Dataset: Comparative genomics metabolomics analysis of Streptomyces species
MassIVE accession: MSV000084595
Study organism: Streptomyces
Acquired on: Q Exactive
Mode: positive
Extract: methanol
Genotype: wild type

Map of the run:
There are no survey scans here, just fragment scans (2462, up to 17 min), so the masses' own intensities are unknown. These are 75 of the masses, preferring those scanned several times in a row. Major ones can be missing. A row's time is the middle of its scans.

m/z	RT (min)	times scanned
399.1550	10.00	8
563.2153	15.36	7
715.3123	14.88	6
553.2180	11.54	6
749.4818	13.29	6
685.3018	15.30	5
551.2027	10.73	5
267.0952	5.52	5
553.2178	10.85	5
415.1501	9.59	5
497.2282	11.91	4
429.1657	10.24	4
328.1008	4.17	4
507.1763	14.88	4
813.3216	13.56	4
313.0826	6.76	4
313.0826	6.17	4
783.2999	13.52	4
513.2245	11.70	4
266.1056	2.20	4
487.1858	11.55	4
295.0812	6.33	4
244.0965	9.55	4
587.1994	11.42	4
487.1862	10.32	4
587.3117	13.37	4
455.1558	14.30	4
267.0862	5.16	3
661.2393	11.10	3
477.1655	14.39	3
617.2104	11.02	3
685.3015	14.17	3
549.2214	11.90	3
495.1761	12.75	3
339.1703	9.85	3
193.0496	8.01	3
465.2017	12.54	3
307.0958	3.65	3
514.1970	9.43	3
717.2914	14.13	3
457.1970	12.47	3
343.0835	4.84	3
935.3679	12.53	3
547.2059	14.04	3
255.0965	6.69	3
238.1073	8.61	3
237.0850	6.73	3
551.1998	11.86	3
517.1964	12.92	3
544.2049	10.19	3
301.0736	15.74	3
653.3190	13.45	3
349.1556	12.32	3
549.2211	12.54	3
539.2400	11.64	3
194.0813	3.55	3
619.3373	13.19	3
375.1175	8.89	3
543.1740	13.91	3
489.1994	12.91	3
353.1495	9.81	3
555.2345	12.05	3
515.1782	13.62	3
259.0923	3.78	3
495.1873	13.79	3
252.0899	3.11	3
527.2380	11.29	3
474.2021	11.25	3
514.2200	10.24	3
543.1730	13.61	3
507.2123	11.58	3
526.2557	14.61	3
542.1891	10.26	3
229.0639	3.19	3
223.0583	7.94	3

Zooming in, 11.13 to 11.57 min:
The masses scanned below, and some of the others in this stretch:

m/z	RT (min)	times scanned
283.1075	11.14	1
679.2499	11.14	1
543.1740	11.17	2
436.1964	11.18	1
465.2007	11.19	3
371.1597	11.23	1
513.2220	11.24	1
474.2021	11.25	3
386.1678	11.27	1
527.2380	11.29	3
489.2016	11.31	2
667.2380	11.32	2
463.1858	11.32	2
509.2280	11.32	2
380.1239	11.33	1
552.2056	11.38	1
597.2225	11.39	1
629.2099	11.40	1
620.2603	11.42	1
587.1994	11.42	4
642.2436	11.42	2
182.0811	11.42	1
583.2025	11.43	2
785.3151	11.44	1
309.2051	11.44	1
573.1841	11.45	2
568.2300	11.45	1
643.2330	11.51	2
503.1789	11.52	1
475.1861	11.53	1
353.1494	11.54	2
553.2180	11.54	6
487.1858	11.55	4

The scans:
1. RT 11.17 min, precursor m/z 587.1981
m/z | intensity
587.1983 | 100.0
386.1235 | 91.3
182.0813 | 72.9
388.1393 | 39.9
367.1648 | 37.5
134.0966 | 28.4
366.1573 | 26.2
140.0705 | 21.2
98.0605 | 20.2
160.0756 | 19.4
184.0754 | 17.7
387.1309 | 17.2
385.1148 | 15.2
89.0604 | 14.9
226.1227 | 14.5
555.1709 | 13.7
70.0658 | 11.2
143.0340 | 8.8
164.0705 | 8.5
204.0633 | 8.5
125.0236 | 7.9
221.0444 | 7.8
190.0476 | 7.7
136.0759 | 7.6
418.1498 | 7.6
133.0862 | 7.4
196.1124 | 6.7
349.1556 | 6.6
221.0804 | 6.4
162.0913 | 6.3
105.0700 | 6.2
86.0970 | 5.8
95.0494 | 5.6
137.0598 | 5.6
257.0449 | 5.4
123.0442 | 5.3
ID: Fragments with one fitting formula: 162.0913 C10H12NO+, 160.0756 C10H10NO+, 143.0340 C6H7O4+, 140.0705 C7H10NO2+, 136.0759 C8H10NO+, 134.0966 C9H12N+, 133.0862 C6H13O3+, 125.0236 C6H5O3+, 123.0442 C7H7O2+, 105.0700 C8H9+, 98.0605 C5H8NO+, 95.0494 C6H7O+, 86.0970 C5H12N+.

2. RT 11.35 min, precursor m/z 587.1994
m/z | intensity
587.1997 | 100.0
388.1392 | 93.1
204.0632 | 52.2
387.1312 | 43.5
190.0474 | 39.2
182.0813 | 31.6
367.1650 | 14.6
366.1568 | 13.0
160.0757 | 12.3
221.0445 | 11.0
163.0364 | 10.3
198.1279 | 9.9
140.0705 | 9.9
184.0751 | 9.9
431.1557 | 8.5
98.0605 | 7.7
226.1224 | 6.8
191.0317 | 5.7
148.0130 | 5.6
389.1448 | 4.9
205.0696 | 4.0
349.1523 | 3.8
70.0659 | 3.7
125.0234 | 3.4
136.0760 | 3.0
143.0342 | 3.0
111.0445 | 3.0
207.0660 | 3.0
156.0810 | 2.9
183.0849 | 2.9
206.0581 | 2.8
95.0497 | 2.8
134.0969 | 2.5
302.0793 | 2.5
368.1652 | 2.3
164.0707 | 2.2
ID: Fragments with one fitting formula: 160.0757 C10H10NO+, 140.0705 C7H10NO2+, 98.0605 C5H8NO+.

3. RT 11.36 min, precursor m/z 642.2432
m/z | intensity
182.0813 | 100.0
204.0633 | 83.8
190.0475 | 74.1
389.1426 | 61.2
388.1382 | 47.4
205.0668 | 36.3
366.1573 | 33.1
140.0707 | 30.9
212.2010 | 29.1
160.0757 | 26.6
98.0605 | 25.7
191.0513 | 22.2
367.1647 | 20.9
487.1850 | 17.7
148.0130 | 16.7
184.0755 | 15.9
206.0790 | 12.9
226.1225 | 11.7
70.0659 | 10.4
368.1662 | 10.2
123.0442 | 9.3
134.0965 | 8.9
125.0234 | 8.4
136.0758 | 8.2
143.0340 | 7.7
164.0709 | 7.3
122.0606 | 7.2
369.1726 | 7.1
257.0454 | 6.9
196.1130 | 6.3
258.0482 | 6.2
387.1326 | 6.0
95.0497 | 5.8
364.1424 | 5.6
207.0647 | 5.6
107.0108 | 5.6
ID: Fragments with one fitting formula: 160.0757 C10H10NO+, 143.0340 C6H7O4+, 140.0707 C7H10NO2+, 136.0758 C8H10NO+, 134.0965 C9H12N+, 125.0234 C6H5O3+, 123.0442 C7H7O2+, 122.0606 C7H8NO+, 98.0605 C5H8NO+, 95.0497 C6H7O+. Formula candidates: C33H37N3NaO9+, score 0.17.

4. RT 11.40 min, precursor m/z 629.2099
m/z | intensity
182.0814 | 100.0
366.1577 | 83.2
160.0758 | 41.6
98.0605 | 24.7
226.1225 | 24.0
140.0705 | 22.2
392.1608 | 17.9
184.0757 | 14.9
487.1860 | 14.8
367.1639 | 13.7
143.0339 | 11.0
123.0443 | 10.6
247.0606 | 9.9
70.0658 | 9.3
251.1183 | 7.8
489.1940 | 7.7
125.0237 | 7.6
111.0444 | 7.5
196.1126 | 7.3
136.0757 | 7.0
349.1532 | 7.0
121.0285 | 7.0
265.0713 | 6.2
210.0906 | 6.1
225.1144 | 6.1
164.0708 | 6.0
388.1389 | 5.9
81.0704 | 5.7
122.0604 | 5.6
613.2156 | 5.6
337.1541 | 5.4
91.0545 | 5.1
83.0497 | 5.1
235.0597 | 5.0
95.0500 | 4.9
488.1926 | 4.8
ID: Fragments with one fitting formula: 160.0758 C10H10NO+, 143.0339 C6H7O4+, 140.0705 C7H10NO2+, 136.0757 C8H10NO+, 125.0237 C6H5O3+, 123.0443 C7H7O2+, 122.0604 C7H8NO+, 111.0444 C6H7O2+, 98.0605 C5H8NO+, 91.0545 C7H7+, 83.0497 C5H7O+, 81.0704 C6H9+.

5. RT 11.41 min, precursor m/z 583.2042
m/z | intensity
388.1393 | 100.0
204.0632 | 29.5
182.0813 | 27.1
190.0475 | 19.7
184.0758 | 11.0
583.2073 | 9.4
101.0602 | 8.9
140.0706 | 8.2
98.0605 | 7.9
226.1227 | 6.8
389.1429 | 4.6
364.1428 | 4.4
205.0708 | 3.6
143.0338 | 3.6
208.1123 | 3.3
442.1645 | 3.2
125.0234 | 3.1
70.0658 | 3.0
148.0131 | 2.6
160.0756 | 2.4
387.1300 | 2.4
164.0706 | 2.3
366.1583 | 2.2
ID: Fragments with one fitting formula: 140.0706 C7H10NO2+, 101.0602 C5H9O2+, 98.0605 C5H8NO+.

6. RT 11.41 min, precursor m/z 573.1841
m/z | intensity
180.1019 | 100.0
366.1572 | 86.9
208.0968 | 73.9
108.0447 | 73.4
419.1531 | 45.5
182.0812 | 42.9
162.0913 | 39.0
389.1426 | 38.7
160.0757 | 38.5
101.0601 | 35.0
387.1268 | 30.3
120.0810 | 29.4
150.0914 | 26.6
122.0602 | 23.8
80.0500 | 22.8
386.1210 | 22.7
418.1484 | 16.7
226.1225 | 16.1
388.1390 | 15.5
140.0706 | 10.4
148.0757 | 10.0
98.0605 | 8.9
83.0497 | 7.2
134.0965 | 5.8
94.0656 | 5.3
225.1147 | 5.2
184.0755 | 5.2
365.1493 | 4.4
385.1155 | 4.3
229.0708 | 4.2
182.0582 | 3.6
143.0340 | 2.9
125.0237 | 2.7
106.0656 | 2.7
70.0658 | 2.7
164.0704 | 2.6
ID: Fragments with one fitting formula: 162.0913 C10H12NO+, 160.0757 C10H10NO+, 150.0914 C9H12NO+, 148.0757 C9H10NO+, 140.0706 C7H10NO2+, 134.0965 C9H12N+, 122.0602 C7H8NO+, 120.0810 C8H10N+, 108.0447 C6H6NO+, 101.0601 C5H9O2+, 98.0605 C5H8NO+, 94.0656 C6H8N+, 83.0497 C5H7O+, 80.0500 C5H6N+. Formula candidates: C29H30N2NaO9+, score 0.18.

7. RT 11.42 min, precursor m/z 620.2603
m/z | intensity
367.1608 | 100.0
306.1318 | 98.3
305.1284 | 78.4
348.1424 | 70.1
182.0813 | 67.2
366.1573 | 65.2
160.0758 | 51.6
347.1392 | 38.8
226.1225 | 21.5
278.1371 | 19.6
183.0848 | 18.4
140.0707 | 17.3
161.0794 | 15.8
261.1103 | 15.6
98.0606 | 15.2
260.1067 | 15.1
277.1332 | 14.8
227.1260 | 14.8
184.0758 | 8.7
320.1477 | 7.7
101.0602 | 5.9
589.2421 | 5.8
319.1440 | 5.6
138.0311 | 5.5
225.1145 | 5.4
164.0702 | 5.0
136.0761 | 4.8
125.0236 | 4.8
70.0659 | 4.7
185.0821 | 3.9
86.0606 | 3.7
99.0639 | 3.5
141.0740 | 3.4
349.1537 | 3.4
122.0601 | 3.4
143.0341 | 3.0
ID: Fragments with one fitting formula: 160.0758 C10H10NO+, 140.0707 C7H10NO2+, 101.0602 C5H9O2+, 98.0606 C5H8NO+.

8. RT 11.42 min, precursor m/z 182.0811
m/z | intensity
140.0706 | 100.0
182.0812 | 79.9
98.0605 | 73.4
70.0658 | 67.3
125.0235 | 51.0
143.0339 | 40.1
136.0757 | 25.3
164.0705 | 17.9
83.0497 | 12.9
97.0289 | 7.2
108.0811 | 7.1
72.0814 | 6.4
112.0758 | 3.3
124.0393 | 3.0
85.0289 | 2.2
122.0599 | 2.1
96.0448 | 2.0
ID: C9H12NO3+; most likely C9H11NO3 as [M+H]+. No structure assigned. (p = 0.71).
Peak assignments: m/z 182.0812 C9H12NO3+ (precursor); m/z 164.0705 C9H10NO2+ (loss of H2O); m/z 140.0706 C7H10NO2+ (loss of C2H2O); m/z 136.0757 C8H10NO+ (loss of CH2O2); m/z 125.0235 C6H5O3+ (loss of C3H7N); m/z 108.0811 C7H10N+ (loss of C2H2O3); m/z 98.0605 C5H8NO+ (loss of C4H4O2); m/z 97.0289 C5H5O2+ (loss of C4H7NO); m/z 83.0497 C5H7O+ (loss of C4H5NO2); m/z 70.0658 C4H8N+ (loss of C5H4O3)

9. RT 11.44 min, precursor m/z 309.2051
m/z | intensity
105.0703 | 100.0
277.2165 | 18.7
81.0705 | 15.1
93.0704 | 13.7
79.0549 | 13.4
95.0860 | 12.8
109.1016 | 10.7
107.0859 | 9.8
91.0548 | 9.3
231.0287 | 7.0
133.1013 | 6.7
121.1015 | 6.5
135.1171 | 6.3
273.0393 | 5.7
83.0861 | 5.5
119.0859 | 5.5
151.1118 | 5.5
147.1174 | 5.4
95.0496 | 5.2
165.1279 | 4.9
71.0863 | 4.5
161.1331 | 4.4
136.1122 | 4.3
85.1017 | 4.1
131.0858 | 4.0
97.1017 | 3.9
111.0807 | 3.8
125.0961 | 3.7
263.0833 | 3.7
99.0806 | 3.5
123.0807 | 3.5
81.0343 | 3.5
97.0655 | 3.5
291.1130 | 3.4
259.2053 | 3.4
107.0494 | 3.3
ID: The ion is C18H29O4+. (p = 1.00).
Peak assignments: m/z 165.1279 C11H17O+ (loss of C7H12O3); m/z 161.1331 C12H17+ (loss of C6H12O4); m/z 151.1118 C10H15O+ (loss of C8H14O3); m/z 147.1174 C11H15+ (loss of C7H14O4); m/z 135.1171 C10H15+ (loss of C8H14O4); m/z 133.1013 C10H13+ (loss of C8H16O4); m/z 131.0858 C10H11+ (loss of C8H18O4); m/z 121.1015 C9H13+ (loss of C9H16O4); m/z 119.0859 C9H11+ (loss of C9H18O4); m/z 109.1016 C8H13+; m/z 107.0859 C8H11+; m/z 105.0703 C8H9+; m/z 95.0860 C7H11+; m/z 95.0496 C6H7O+; m/z 93.0704 C7H9+; m/z 91.0548 C7H7+; m/z 85.1017 C6H13+; m/z 83.0861 C6H11+; m/z 81.0705 C6H9+; m/z 79.0549 C6H7+; m/z 71.0863 C5H11+

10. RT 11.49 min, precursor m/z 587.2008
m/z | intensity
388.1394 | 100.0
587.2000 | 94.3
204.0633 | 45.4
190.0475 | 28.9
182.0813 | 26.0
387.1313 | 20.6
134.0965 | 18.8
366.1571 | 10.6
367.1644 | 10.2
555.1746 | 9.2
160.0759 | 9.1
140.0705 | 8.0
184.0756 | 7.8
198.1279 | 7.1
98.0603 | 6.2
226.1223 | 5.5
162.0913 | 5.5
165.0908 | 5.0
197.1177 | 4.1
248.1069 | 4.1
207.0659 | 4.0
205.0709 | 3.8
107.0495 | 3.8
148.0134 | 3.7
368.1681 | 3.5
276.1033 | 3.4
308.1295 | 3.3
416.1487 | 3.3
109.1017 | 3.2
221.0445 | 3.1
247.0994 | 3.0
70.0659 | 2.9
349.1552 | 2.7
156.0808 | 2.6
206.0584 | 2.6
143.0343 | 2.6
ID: Fragments with one fitting formula: 162.0913 C10H12NO+, 140.0705 C7H10NO2+, 134.0965 C9H12N+, 98.0603 C5H8NO+.

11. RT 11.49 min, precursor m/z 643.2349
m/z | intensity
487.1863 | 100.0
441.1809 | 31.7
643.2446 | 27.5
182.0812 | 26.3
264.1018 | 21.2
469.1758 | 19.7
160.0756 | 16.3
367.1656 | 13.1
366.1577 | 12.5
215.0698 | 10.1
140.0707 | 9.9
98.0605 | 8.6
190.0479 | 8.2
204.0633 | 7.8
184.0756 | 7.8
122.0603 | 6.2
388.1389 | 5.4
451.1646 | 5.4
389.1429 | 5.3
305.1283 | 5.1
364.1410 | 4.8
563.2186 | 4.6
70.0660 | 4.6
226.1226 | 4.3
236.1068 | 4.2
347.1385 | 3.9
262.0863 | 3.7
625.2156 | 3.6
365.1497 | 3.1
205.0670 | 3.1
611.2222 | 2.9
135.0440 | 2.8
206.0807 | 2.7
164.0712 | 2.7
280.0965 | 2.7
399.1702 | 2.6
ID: Fragments with one fitting formula: 160.0756 C10H10NO+, 140.0707 C7H10NO2+, 122.0603 C7H8NO+, 98.0605 C5H8NO+.

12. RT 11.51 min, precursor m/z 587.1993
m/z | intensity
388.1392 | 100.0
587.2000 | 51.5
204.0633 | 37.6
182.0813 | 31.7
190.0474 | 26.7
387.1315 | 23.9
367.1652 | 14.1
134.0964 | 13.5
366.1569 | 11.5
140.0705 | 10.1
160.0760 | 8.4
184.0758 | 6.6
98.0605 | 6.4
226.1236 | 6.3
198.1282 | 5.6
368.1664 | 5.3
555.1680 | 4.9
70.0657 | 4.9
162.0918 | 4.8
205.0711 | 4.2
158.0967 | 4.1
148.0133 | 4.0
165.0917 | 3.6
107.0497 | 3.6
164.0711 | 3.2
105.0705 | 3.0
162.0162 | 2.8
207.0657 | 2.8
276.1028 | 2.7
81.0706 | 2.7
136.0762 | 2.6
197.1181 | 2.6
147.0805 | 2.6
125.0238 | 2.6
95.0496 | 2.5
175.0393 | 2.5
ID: Fragments with one fitting formula: 140.0705 C7H10NO2+, 134.0964 C9H12N+, 98.0605 C5H8NO+.

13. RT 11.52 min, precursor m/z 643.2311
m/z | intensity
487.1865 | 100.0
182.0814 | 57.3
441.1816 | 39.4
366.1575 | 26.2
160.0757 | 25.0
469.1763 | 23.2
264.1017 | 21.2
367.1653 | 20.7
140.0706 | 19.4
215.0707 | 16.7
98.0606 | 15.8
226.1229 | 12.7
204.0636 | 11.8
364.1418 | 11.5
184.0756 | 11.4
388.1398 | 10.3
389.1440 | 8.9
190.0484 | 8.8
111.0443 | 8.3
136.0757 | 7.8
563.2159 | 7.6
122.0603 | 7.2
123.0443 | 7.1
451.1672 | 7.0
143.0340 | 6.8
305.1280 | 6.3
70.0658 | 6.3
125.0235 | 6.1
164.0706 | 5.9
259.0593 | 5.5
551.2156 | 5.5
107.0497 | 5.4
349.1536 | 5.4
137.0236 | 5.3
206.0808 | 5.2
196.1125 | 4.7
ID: Fragments with one fitting formula: 160.0757 C10H10NO+, 143.0340 C6H7O4+, 140.0706 C7H10NO2+, 136.0757 C8H10NO+, 125.0235 C6H5O3+, 123.0443 C7H7O2+, 122.0603 C7H8NO+, 111.0443 C6H7O2+, 107.0497 C7H7O+, 98.0606 C5H8NO+.

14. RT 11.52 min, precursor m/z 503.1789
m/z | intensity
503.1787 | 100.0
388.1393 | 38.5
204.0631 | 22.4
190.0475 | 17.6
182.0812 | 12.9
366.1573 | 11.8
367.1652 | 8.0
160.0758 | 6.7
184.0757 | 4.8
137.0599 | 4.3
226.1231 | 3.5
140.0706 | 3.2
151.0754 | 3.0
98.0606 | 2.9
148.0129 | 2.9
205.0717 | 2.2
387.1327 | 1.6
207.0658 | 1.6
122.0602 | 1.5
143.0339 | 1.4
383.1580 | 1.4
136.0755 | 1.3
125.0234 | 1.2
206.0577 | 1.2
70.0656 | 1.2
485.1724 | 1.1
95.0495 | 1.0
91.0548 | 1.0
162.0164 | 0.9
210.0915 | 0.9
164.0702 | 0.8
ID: Tentative composition C26H28N2NaO7+. This ion alone may not settle the call. (p = 0.69).
Peak assignments: m/z 503.1787 C26H28N2NaO7+ (precursor); m/z 388.1393 C20H22NO7+ (loss of C6H6NNa); m/z 387.1327 C21H20N2NaO4+ (loss of C5H8O3); m/z 367.1652 C21H23N2O4+ (loss of C5H5NaO3); m/z 366.1573 C21H22N2O4+•; m/z 226.1231 C15H16NO+; m/z 207.0658 C11H11O4+; m/z 205.0717 C8H13O6+; m/z 204.0631 C9H11NNaO3+; m/z 190.0475 C8H9NNaO3+; m/z 184.0757 C12H10NO+; m/z 182.0812 C9H12NO3+; m/z 160.0758 C10H10NO+; m/z 151.0754 C9H11O2+; m/z 140.0706 C7H10NO2+; m/z 137.0599 C8H9O2+; m/z 98.0606 C5H8NO+

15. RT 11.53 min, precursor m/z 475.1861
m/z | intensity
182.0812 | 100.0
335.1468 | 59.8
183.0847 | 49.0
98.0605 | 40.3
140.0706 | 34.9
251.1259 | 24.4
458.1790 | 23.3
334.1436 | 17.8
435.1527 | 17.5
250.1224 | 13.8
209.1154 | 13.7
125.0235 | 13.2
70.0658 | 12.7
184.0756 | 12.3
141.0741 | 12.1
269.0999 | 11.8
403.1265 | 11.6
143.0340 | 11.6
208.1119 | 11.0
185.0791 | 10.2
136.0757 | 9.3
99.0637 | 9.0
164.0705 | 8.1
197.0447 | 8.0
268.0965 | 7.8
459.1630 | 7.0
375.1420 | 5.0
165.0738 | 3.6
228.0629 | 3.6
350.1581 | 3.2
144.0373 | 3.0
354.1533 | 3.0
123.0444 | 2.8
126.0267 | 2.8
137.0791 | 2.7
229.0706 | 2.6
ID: C27H27N2O6+; most likely C27H26N2O6 as [M+H]+. No structure assigned. A better scan would help confirm this. (p = 0.79).
Peak assignments: m/z 334.1436 C21H20NO3+ (loss of C6H7NO3); m/z 268.0965 C16H14NO3+; m/z 250.1224 C17H16NO+; m/z 208.1119 C15H14N+; m/z 197.0447 C9H9O5+; m/z 184.0756 C12H10NO+; m/z 182.0812 C9H12NO3+; m/z 164.0705 C9H10NO2+; m/z 143.0340 C6H7O4+; m/z 140.0706 C7H10NO2+; m/z 136.0757 C8H10NO+; m/z 125.0235 C6H5O3+; m/z 98.0605 C5H8NO+; m/z 70.0658 C4H8N+

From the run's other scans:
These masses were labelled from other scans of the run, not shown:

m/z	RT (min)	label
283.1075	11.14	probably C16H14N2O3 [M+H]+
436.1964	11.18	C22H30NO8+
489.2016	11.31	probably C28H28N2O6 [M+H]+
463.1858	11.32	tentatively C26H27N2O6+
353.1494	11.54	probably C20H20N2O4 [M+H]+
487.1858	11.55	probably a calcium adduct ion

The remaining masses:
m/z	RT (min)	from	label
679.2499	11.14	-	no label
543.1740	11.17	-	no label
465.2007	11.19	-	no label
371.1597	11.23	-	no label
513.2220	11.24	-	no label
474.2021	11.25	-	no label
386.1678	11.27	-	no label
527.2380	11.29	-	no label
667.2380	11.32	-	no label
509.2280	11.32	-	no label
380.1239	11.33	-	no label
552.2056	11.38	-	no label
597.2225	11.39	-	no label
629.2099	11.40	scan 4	no label
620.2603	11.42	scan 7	no label
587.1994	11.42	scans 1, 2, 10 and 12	no label
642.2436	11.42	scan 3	no label
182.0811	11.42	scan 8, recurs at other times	probably C9H11NO3 [M+H]+ (perhaps background, or a peak's tail)
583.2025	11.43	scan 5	no label
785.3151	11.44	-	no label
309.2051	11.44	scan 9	C18H29O4+
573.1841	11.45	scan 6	no label
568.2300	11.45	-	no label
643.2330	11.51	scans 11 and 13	no label
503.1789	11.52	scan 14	tentatively C26H28N2NaO7+
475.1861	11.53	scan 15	probably C27H26N2O6 [M+H]+
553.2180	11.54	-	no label